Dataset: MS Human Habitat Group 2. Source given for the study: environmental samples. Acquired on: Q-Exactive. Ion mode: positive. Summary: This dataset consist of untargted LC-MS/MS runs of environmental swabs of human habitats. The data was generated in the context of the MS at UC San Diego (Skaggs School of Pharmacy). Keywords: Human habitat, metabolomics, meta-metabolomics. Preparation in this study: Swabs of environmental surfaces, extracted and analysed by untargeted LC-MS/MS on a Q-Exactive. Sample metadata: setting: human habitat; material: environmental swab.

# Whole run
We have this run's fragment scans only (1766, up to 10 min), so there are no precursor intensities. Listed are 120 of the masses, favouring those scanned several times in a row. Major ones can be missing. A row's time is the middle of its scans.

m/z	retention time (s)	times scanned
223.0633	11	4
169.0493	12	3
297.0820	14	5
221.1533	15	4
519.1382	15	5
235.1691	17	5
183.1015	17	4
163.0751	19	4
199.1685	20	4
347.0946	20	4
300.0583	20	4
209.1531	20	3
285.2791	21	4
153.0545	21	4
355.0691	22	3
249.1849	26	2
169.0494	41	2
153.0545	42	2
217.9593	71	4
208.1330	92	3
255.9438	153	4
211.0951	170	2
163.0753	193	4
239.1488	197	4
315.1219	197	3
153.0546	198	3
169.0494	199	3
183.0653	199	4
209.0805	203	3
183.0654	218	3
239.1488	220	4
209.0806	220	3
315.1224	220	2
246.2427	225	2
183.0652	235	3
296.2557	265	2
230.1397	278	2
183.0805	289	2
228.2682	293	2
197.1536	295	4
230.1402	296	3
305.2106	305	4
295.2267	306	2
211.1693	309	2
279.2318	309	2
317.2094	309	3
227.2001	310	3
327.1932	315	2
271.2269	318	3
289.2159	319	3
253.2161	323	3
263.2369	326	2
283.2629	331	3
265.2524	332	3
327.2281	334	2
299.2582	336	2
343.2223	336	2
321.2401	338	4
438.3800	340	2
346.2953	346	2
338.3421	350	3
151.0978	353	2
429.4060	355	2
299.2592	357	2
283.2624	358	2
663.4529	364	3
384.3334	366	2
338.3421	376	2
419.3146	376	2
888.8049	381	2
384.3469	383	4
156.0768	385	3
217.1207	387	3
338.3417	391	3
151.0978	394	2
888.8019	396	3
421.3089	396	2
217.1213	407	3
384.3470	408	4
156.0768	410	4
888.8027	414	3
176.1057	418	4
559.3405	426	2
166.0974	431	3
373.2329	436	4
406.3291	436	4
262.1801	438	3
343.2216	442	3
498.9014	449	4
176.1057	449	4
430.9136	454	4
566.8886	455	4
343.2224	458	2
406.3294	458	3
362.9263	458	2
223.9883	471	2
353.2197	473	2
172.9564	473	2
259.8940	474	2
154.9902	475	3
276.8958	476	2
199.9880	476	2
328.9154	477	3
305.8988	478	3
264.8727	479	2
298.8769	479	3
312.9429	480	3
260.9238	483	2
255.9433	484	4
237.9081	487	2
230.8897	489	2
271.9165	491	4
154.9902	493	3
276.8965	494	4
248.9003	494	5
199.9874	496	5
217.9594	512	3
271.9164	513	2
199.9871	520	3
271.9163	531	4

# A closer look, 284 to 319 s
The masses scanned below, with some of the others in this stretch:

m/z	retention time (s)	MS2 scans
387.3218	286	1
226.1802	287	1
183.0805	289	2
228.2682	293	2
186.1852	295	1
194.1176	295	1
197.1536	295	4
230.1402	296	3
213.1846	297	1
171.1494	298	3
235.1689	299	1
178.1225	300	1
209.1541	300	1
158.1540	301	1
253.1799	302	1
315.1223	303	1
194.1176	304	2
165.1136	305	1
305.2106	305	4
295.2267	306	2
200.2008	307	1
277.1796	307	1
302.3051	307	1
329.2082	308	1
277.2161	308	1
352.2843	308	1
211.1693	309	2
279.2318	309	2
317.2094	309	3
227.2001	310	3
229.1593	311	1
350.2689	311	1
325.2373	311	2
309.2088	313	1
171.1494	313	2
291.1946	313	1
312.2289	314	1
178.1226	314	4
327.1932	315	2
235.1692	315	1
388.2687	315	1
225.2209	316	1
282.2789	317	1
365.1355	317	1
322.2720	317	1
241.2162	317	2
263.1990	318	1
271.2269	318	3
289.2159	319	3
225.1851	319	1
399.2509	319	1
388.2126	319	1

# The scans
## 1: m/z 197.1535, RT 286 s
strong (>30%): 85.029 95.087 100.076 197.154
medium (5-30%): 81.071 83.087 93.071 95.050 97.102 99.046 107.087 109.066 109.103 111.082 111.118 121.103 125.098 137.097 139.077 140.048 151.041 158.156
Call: The ion is C12H21O2+. Estimated probability 0.99.
Ranked candidates for C12H20O2 [M+H]+: octyl but-2-ynoate, CC#CC(=O)OCCCCCCCC: 0.19 | something else: 0.81
Fragment ions: 81.071 = C6H9+ | 85.029 = C4H5O2+ | 93.071 = C7H9+ | 95.050 = C6H7O+ | 95.087 = C7H11+ | 97.102 = C7H13+ | 107.087 = C8H11+ (C4H10O2 lost) | 109.066 = C7H9O+ (C5H12O lost) | 111.082 = C7H11O+ (C5H10O lost) | 111.118 = C8H15+ (C4H6O2 lost) | 121.103 = C9H13+ (C3H8O2 lost) | 137.097 = C9H13O+ (C3H8O lost) | 139.077 = C8H11O2+ (C4H10 lost) | 197.154 = C12H21O2+ (precursor)

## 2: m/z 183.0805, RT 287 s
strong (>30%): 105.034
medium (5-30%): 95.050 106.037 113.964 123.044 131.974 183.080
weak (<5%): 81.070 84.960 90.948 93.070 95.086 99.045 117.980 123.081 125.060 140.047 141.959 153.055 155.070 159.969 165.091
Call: Benzophenone, O=C(c1ccccc1)c1ccccc1; C13H10O, [M+H]+. No standard was run. Estimated probability 0.96. Likely class: Benzene and substituted derivatives.
Ranked candidates for C13H10O [M+H]+: Benzophenone, O=C(c1ccccc1)c1ccccc1: 0.96 | something else: 0.04
Fragment ions: 95.050 = C6H7O+ (C7H4 lost) | 105.034 = C7H5O+ benzoyl | 183.080 = C13H11O+ (precursor)

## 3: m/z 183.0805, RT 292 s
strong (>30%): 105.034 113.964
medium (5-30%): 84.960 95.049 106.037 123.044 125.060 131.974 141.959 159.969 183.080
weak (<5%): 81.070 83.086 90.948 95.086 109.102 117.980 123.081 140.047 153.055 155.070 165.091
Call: Benzophenone, O=C(c1ccccc1)c1ccccc1; C13H10O, [M+H]+. No standard was run. Estimated probability 0.96. Likely class: Benzene and substituted derivatives.
Ranked candidates for C13H10O [M+H]+: Benzophenone, O=C(c1ccccc1)c1ccccc1: 0.96 | something else: 0.04
Fragment ions: 95.049 = C6H7O+ (C7H4 lost) | 105.034 = C7H5O+ benzoyl | 183.080 = C13H11O+ (precursor)

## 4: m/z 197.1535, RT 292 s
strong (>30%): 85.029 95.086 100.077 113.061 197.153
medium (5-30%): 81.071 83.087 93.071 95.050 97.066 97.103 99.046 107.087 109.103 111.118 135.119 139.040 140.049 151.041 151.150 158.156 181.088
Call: The ion is C12H21O2+. Estimated probability 1.00.
Fragment ions: 81.071 = C6H9+ | 83.087 = C6H11+ | 85.029 = C4H5O2+ | 93.071 = C7H9+ | 95.050 = C6H7O+ | 95.086 = C7H11+ | 97.066 = C6H9O+ | 111.118 = C8H15+ (C4H6O2 lost) | 151.150 = C11H19+ (CH2O2 lost) | 197.153 = C12H21O2+ (precursor)

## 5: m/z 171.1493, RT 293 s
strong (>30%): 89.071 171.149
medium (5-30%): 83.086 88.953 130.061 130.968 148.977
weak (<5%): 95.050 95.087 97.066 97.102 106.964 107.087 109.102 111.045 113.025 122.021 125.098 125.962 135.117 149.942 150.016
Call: Likely formula C9H18N2O ([M+H]+, ion C9H19N2O+). Estimated probability 0.91.
Ranked candidates for C9H18N2O [M+H]+: 1-Cyclohexyl-3-ethylurea, CCNC(=O)NC1CCCCC1: 0.13 | something else: 0.87
Fragment ions: 83.086 = C6H11+ (C3H8N2O lost) | 89.071 = C3H9N2O+ (C6H10 lost) | 109.102 = C8H13+ (CH6N2O lost) | 171.149 = C9H19N2O+ (precursor)

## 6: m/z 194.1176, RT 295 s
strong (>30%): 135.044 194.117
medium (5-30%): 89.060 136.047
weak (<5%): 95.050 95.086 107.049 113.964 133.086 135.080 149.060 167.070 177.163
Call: The ion is C11H16NO2+. Estimated probability 0.99.
Fragment ions: 95.050 = C6H7O+ (C5H9NO lost) | 107.049 = C7H7O+ (C4H9NO lost) | 135.044 = C8H7O2+ (C3H9N lost) | 194.117 = C11H16NO2+ (precursor)

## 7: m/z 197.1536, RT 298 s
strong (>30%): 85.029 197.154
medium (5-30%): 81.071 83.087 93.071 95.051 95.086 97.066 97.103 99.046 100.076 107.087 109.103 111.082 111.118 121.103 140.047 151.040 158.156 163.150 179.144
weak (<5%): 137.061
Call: The ion is C12H21O2+. Estimated probability 0.99.
Ranked candidates for C12H20O2 [M+H]+: octyl but-2-ynoate, CC#CC(=O)OCCCCCCCC: 0.19 | something else: 0.81
Fragment ions: 81.071 = C6H9+ | 85.029 = C4H5O2+ | 93.071 = C7H9+ | 95.051 = C6H7O+ | 95.086 = C7H11+ | 97.066 = C6H9O+ | 107.087 = C8H11+ (C4H10O2 lost) | 109.103 = C8H13+ (C4H8O2 lost) | 111.082 = C7H11O+ (C5H10O lost) | 111.118 = C8H15+ (C4H6O2 lost) | 121.103 = C9H13+ (C3H8O2 lost) | 179.144 = C12H19O+ (H2O lost) | 197.154 = C12H21O2+ (precursor)

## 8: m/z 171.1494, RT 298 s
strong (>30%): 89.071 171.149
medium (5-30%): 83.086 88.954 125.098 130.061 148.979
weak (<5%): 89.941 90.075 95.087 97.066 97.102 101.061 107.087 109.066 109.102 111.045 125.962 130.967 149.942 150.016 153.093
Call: Likely formula C9H18N2O ([M+H]+, ion C9H19N2O+). Estimated probability 0.91.
Ranked candidates for C9H18N2O [M+H]+: 1-Cyclohexyl-3-ethylurea, CCNC(=O)NC1CCCCC1: 0.13 | something else: 0.87
Fragment ions: 83.086 = C6H11+ (C3H8N2O lost) | 89.071 = C3H9N2O+ (C6H10 lost) | 171.149 = C9H19N2O+ (precursor)

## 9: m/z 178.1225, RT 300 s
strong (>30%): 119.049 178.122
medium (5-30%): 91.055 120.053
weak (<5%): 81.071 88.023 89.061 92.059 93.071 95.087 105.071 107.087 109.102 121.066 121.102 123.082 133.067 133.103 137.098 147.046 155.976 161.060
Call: The ion is C11H16NO+. Estimated probability 1.00.
Fragment ions: 91.055 = C7H7+ (C4H9NO lost) | 105.071 = C8H9+ (C3H7NO lost) | 119.049 = C8H7O+ (C3H9N lost) | 178.122 = C11H16NO+ (precursor)

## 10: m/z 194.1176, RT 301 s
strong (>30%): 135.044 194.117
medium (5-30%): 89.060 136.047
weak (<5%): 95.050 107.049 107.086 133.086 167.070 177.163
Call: The ion is C11H16NO2+. Estimated probability 0.99.
Fragment ions: 107.049 = C7H7O+ (C4H9NO lost) | 135.044 = C8H7O2+ (C3H9N lost) | 194.117 = C11H16NO2+ (precursor)

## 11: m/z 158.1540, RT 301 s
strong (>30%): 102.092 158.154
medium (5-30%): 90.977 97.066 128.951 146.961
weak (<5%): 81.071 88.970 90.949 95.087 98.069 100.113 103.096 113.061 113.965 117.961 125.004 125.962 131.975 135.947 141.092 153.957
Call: Likely formula C9H19NO ([M+H]+, ion C9H20NO+). Estimated probability 0.94.
Fragment ions: 102.092 = C5H12NO+ (C4H8 lost) | 158.154 = C9H20NO+ (precursor)

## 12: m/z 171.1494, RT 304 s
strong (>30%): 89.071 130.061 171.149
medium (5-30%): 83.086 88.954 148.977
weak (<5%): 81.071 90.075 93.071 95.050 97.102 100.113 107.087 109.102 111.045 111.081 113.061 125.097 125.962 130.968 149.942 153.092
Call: Likely formula C9H18N2O ([M+H]+, ion C9H19N2O+). Estimated probability 0.90.
Ranked candidates for C9H18N2O [M+H]+: 1-Cyclohexyl-3-ethylurea, CCNC(=O)NC1CCCCC1: 0.13 | something else: 0.87
Fragment ions: 83.086 = C6H11+ (C3H8N2O lost) | 89.071 = C3H9N2O+ (C6H10 lost) | 171.149 = C9H19N2O+ (precursor)

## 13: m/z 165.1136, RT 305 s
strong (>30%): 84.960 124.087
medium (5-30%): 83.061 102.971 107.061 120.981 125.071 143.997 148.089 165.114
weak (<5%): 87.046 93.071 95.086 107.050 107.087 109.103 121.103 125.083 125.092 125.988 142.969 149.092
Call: Ion formula probably C8H13N4+.

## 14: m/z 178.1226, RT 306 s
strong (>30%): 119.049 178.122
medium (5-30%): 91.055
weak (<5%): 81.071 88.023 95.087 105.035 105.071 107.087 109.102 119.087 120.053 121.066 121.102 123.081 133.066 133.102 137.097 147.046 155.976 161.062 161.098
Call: The ion is C11H16NO+. Estimated probability 1.00.
Fragment ions: 91.055 = C7H7+ (C4H9NO lost) | 95.087 = C7H11+ (C4H5NO lost) | 119.049 = C8H7O+ (C3H9N lost) | 121.066 = C8H9O+ (C3H7N lost) | 178.122 = C11H16NO+ (precursor)

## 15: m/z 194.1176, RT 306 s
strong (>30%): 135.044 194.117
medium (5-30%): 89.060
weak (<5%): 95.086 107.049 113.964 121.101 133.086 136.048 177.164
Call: The ion is C11H16NO2+. Estimated probability 0.99.
Fragment ions: 107.049 = C7H7O+ (C4H9NO lost) | 135.044 = C8H7O2+ (C3H9N lost) | 194.117 = C11H16NO2+ (precursor)

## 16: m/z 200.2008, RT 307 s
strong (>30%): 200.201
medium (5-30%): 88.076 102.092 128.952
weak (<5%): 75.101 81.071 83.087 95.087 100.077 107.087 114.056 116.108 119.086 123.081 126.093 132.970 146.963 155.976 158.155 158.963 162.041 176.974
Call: Likely formula C12H25NO ([M+H]+, ion C12H26NO+). Estimated probability 0.97.
Fragment ions: 81.071 = C6H9+ | 83.087 = C6H11+ | 88.076 = C4H10NO+ | 95.087 = C7H11+ | 100.077 = C5H10NO+ | 102.092 = C5H12NO+ (C7H14 lost) | 107.087 = C8H11+ | 116.108 = C6H14NO+ (C6H12 lost) | 158.155 = C9H20NO+ (C3H6 lost) | 200.201 = C12H26NO+ (precursor)

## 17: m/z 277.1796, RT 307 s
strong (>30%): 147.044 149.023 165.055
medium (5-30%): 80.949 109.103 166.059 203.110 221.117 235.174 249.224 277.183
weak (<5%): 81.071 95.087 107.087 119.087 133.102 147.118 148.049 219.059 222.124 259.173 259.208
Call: Likely formula C17H24O3 ([M+H]+, ion C17H25O3+). Estimated probability 0.96. Likely class: Cinnamic acids and derivatives.
Ranked candidates for C17H24O3 [M+H]+: 3,5-Di-tert-butyl-4-hydroxycinnamic acid, (E)-, CC(C)(C)c1cc(C=CC(=O)O)cc(C(C)(C)C)c1O: 0.48 | butyl 3-(4-butoxyphenyl)prop-2-enoate, CCCCOC(=O)C=Cc1ccc(OCCCC)cc1: 0.03 | something else: 0.49
Fragment ions: 81.071 = C6H9+ | 95.087 = C7H11+ | 107.087 = C8H11+ | 109.103 = C8H13+ | 147.044 = C9H7O2+ | 149.023 = C8H5O3+ | 165.055 = C9H9O3+ | 221.117 = C13H17O3+ (C4H8 lost) | 277.183 = C17H25O3+ (precursor)

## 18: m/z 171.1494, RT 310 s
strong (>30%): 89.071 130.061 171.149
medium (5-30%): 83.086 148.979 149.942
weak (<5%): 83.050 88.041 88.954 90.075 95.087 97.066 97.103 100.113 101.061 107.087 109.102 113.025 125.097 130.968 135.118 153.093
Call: Likely formula C9H18N2O ([M+H]+, ion C9H19N2O+). Estimated probability 0.89.
Ranked candidates for C9H18N2O [M+H]+: 1-Cyclohexyl-3-ethylurea, CCNC(=O)NC1CCCCC1: 0.12 | something else: 0.88
Fragment ions: 83.086 = C6H11+ (C3H8N2O lost) | 89.071 = C3H9N2O+ (C6H10 lost) | 107.087 = C8H11+ | 171.149 = C9H19N2O+ (precursor)

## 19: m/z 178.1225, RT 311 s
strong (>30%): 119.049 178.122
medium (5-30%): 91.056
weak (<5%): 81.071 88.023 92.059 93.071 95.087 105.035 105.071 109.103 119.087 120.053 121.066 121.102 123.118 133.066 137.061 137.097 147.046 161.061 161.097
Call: The ion is C11H16NO+. Estimated probability 1.00.
Fragment ions: 91.056 = C7H7+ (C4H9NO lost) | 95.087 = C7H11+ (C4H5NO lost) | 119.049 = C8H7O+ (C3H9N lost) | 178.122 = C11H16NO+ (precursor)

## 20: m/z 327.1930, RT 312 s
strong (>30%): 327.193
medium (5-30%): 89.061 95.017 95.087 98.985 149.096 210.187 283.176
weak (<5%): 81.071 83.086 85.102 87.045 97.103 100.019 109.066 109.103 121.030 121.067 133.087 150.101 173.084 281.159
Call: The ion is C19H28NaO3+. Another ion of the same compound would help confirm this. Estimated probability 0.97.
Fragment ions: 81.071 = C6H9+ | 83.086 = C6H11+ | 85.102 = C6H13+ | 87.045 = C4H7O2+ | 95.087 = C7H11+ | 109.066 = C7H9O+ | 109.103 = C8H13+ | 121.030 = C7H5O2+ | 149.096 = C10H13O+ | 327.193 = C19H28NaO3+ (precursor)

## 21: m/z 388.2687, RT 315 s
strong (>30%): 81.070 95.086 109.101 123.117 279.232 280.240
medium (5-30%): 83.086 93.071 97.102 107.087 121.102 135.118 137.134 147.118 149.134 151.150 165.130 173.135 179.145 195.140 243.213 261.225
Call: Ranked ion formulas (unconfirmed): C20H38NO6+, score 0.61. If C20H38NO6+: fragment formulas: 279.232 C18H31O2+, 179.145 C12H19O+, 149.134 C11H17+, 147.118 C11H15+, 135.118 C10H15+, 123.117 C9H15+, 121.102 C9H13+, 109.101 C8H13+, 107.087 C8H11+, 97.102 C7H13+, 95.086 C7H11+, 93.071 C7H9+, 83.086 C6H11+, 81.070 C6H9+.

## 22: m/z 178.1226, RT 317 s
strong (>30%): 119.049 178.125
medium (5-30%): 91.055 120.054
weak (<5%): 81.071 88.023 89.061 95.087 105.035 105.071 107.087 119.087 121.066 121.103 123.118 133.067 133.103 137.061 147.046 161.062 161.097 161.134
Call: Neutral losses: C3H9N to 119.049. Ranked ion formulas (unconfirmed): C11H16NO+, score 0.75. The first would be C11H15NO as [M+H]+. If C11H16NO+: peaks explained: 133.103 C10H13+, 121.103 C9H13+, 119.049 C8H7O+, 95.087 C7H11+, 91.055 C7H7+.

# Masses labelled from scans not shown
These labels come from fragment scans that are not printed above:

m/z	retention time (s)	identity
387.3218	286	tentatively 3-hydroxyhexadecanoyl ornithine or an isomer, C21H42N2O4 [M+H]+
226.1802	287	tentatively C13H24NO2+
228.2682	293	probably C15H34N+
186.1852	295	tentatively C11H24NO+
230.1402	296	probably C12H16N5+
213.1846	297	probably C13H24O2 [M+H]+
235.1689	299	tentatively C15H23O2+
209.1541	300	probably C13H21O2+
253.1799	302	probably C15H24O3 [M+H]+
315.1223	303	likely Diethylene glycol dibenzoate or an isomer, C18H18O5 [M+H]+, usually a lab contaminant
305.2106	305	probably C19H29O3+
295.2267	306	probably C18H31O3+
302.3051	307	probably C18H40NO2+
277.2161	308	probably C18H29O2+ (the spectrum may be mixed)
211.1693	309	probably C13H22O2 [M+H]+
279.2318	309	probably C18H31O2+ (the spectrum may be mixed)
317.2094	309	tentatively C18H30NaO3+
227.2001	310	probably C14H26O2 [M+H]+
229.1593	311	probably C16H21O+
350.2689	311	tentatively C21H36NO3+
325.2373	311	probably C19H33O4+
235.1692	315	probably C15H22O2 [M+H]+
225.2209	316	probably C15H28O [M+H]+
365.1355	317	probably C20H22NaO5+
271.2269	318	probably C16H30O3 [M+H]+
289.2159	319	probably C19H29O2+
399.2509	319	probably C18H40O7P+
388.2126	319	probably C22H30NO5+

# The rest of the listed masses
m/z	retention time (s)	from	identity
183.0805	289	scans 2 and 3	Benzophenone, C13H10O [M+H]+, usually a lab contaminant
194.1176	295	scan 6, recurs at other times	C11H16NO2+ (perhaps background, or a peak's tail)
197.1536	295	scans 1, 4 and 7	C12H21O2+
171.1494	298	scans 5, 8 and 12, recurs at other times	probably C9H18N2O [M+H]+ (perhaps background, or a peak's tail)
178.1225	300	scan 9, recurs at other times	C11H16NO+ (perhaps background, or a peak's tail)
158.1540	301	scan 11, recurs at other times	probably C9H19NO [M+H]+ (perhaps background, or a peak's tail)
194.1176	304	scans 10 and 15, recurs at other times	C11H16NO2+ (perhaps background, or a peak's tail)
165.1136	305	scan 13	tentatively C8H13N4+
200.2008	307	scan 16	probably C12H25NO [M+H]+
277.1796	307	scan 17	probably C17H24O3 [M+H]+
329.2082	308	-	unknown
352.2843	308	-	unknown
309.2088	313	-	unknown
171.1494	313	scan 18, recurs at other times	probably C9H18N2O [M+H]+ (perhaps background, or a peak's tail)
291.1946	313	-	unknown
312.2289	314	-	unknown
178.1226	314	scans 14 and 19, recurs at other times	C11H16NO+ (perhaps background, or a peak's tail)
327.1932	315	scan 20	probably C19H28NaO3+
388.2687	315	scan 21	unknown
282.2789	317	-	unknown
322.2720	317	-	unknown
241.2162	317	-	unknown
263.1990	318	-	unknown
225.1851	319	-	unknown